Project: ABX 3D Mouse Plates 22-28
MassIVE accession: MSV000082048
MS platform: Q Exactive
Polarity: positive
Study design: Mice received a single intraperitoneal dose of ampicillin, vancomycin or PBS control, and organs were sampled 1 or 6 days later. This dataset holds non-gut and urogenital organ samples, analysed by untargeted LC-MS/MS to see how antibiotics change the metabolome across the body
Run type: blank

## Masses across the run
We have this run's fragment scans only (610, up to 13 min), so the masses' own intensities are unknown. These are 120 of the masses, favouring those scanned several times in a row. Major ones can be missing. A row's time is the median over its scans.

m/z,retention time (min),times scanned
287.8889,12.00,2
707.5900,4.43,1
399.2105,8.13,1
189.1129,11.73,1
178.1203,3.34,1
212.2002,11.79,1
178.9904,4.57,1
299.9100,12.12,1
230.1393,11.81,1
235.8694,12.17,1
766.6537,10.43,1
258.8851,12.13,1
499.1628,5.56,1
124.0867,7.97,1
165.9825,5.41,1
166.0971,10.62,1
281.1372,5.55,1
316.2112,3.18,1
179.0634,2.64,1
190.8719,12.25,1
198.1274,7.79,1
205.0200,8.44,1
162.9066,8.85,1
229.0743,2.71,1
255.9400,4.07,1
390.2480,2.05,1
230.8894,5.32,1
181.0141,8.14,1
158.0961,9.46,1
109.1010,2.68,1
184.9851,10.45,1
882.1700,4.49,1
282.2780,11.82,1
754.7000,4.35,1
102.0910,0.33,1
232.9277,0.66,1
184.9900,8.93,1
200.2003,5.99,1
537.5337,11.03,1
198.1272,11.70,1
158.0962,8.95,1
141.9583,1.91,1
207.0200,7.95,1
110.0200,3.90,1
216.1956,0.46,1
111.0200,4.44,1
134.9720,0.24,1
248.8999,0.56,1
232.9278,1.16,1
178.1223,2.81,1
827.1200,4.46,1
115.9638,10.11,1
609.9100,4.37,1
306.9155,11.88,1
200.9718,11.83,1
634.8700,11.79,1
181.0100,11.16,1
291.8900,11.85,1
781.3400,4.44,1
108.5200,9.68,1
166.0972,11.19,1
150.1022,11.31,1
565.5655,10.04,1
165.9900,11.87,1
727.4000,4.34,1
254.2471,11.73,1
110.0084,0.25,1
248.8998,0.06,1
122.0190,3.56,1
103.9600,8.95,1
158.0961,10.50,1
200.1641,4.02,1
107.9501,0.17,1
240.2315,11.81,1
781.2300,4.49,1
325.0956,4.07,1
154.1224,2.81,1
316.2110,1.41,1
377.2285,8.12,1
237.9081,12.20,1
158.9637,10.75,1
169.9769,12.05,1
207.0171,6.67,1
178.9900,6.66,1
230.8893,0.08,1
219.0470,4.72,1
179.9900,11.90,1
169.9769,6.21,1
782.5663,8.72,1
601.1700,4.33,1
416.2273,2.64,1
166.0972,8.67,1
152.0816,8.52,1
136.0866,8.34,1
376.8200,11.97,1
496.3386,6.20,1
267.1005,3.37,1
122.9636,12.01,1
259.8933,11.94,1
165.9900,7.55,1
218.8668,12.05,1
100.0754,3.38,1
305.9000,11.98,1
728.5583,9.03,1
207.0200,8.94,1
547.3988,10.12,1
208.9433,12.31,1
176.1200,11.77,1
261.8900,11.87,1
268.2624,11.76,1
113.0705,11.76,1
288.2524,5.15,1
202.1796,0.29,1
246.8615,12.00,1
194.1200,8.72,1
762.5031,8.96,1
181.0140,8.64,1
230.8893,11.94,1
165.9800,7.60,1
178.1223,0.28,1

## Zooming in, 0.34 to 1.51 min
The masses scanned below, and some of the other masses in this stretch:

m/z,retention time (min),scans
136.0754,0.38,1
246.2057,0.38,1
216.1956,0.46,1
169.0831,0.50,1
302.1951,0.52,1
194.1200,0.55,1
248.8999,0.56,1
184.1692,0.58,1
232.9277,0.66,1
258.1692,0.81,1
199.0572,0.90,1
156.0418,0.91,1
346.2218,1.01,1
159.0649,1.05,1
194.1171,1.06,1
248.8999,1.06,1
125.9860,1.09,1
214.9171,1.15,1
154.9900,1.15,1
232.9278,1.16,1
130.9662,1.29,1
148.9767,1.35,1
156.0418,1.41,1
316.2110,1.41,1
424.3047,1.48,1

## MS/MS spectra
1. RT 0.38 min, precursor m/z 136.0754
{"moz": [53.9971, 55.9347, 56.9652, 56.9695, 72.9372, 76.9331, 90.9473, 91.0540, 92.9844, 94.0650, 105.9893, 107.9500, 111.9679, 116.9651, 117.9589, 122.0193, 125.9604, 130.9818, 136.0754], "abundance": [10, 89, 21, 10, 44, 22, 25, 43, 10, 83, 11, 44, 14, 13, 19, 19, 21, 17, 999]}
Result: Composition C8H10NO+; not identified further.

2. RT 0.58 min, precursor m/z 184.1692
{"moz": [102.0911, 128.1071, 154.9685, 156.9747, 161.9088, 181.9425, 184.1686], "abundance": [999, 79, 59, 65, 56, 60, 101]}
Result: Likely formula C11H21NO ([M+H]+, ion C11H22NO+).
Peak assignments: m/z 184.1686 C11H22NO+ (precursor); m/z 128.1071 C7H14NO+ (loss of C4H8); m/z 102.0911 C5H12NO+ (loss of C6H10)

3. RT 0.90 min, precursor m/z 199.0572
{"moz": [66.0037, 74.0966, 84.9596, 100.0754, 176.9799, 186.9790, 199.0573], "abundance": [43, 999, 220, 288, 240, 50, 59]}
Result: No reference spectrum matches. Formula candidates: C5H15N2O2S2+ 0.17.

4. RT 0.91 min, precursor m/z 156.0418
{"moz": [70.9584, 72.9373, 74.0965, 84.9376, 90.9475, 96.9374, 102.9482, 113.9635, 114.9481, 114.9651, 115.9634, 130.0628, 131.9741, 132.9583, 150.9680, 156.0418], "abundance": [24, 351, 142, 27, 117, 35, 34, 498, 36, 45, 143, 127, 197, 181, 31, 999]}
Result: Likely inorganic or metal-containing ion. This scan alone may not settle the call.

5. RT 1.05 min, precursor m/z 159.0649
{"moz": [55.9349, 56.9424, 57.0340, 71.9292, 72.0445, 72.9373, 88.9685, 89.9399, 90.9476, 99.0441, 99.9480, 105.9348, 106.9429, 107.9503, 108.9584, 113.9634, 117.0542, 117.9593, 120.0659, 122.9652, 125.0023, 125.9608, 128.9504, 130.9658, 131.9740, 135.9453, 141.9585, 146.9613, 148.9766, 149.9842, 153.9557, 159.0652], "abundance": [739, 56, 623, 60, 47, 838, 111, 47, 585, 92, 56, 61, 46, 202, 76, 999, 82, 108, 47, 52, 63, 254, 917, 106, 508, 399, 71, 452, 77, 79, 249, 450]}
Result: Tentative composition C7H11O4+. This scan alone may not settle the call. Much of the strong signal is not assigned to this ion.

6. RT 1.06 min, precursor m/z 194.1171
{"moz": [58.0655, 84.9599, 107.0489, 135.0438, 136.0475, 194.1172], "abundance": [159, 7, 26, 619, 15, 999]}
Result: [M]+ of C11H16NO2; best candidate, uncertain: (4-carboxyphenyl)methyl-trimethylazanium, C[N+](C)(C)Cc1ccc(C(=O)O)cc1.
Candidates for C11H16NO2 [M]+, with the chance of each: (4-carboxyphenyl)methyl-trimethylazanium, C[N+](C)(C)Cc1ccc(C(=O)O)cc1, p=0.58; (3-carboxyphenyl)methyl-trimethylazanium, C[N+](C)(C)Cc1cccc(C(=O)O)c1, p=0.06; not listed, p=0.36
Peak assignments: m/z 194.1172 C11H16NO2+ (precursor); m/z 135.0438 C8H7O2+ (loss of C3H9N); m/z 107.0489 C7H7O+ (loss of C4H9NO); m/z 58.0655 C3H8N+

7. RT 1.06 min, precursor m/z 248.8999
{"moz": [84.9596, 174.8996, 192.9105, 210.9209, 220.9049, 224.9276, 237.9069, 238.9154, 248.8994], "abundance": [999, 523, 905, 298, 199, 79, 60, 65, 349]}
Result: Likely inorganic or metal-containing ion.

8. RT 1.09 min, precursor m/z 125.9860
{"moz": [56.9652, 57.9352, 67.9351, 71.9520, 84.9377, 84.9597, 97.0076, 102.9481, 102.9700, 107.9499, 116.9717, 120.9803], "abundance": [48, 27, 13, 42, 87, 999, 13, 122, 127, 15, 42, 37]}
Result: Likely inorganic or metal-containing ion.

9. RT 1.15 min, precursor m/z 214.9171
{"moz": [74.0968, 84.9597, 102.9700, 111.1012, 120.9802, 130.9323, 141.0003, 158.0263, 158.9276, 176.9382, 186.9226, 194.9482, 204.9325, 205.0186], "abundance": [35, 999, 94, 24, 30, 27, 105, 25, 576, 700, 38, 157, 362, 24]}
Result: Likely inorganic or metal-containing ion.

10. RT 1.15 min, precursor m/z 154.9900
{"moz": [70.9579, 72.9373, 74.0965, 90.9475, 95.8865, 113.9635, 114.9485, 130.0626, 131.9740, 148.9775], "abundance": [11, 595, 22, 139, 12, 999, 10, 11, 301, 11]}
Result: Likely inorganic or metal-containing ion.

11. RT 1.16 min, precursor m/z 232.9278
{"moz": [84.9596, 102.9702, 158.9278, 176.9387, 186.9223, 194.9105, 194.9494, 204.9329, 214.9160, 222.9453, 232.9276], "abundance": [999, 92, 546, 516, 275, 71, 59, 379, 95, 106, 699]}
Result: Likely inorganic or metal-containing ion.

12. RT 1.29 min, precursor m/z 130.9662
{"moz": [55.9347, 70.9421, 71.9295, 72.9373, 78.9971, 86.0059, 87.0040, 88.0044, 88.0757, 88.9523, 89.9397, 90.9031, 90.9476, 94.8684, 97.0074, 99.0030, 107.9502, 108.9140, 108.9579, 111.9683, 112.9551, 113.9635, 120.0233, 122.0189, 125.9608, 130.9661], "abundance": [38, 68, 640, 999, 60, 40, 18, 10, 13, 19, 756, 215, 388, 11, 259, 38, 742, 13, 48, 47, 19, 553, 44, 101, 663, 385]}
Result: Likely iron adduct ion: FeC2H5NO2+.

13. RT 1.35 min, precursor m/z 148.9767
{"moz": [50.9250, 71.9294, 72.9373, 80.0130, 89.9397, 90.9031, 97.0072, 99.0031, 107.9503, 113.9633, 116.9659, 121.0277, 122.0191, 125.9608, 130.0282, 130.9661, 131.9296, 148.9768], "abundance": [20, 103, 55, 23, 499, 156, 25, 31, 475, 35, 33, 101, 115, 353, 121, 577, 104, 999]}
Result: Likely inorganic or metal-containing ion.

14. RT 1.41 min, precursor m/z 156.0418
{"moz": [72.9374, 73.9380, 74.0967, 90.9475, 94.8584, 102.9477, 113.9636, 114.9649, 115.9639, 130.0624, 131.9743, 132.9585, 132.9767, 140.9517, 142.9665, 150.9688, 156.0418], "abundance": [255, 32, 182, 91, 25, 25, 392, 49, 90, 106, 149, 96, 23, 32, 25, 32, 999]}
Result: Likely inorganic or metal-containing ion. This scan alone may not settle the call.

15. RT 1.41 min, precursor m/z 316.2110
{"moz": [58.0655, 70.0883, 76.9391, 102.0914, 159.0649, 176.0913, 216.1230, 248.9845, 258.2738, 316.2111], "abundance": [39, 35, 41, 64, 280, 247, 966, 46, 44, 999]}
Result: [M+H]+ of C16H29NO5; best candidate, uncertain: COC(=O)CCC(=O)OCCN1C(C)(C)CC(O)CC1(C)C.
Candidates for C16H29NO5 [M+H]+, with the chance of each: COC(=O)CCC(=O)OCCN1C(C)(C)CC(O)CC1(C)C, p=0.63; C=C(CC(=O)OC)OOCCN1C(C)(C)CC(O)CC1(C)C, p=0.06; COC(=O)CCC(=O)OCCN1C(C)(C)CCC(O)C1(C)C, p=0.03; not listed, p=0.28
Peak assignments: m/z 316.2111 C16H30NO5+ (precursor); m/z 216.1230 C10H18NO4+; m/z 176.0913 C7H14NO4+; m/z 159.0649 C7H11O4+; m/z 102.0914 C5H12NO+; m/z 58.0655 C3H8N+

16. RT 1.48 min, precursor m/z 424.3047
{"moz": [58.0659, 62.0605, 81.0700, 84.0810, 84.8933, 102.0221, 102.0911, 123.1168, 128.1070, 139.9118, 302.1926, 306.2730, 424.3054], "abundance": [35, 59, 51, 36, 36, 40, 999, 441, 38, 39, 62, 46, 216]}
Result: Likely formula C24H41NO5 ([M+H]+, ion C24H42NO5+).
Peak assignments: m/z 424.3054 C24H42NO5+ (precursor); m/z 123.1168 C9H15+; m/z 102.0911 C5H12NO+; m/z 81.0700 C6H9+; m/z 62.0605 C2H8NO+

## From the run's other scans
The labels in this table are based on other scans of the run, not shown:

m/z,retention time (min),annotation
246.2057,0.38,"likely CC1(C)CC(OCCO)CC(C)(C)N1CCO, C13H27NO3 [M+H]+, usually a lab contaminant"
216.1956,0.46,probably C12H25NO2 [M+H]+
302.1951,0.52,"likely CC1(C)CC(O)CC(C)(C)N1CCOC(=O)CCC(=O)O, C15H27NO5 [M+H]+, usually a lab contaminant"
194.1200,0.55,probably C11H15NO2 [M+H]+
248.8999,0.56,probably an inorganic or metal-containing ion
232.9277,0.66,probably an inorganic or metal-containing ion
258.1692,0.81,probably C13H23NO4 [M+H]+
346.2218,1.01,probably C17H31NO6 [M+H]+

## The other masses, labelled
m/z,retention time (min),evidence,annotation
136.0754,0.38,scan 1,probably C8H10NO+
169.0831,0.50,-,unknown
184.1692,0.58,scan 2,probably C11H21NO [M+H]+
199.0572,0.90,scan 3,unknown
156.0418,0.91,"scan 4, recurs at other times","probably an inorganic or metal-containing ion (perhaps background, or a peak's tail)"
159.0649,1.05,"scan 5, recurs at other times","tentatively C7H11O4+ (the spectrum may be mixed) (perhaps background, or a peak's tail)"
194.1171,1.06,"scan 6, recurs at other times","tentatively (4-carboxyphenyl)methyl-trimethylazanium, C11H16NO2 [M]+, usually a lab contaminant (perhaps background, or a peak's tail)"
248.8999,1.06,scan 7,probably an inorganic or metal-containing ion
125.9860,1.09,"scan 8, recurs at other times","probably an inorganic or metal-containing ion (perhaps background, or a peak's tail)"
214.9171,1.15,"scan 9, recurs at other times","probably an inorganic or metal-containing ion (perhaps background, or a peak's tail)"
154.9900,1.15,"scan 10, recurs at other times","probably an inorganic or metal-containing ion (perhaps background, or a peak's tail)"
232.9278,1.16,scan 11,probably an inorganic or metal-containing ion
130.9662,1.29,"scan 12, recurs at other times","probably an iron adduct ion (perhaps background, or a peak's tail)"
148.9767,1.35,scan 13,probably an inorganic or metal-containing ion
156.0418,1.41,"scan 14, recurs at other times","probably an inorganic or metal-containing ion (perhaps background, or a peak's tail)"
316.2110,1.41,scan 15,"tentatively COC(=O)CCC(=O)OCCN1C(C)(C)CC(O)CC1(C)C, C16H29NO5 [M+H]+, usually a lab contaminant"
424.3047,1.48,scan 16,probably C24H41NO5 [M+H]+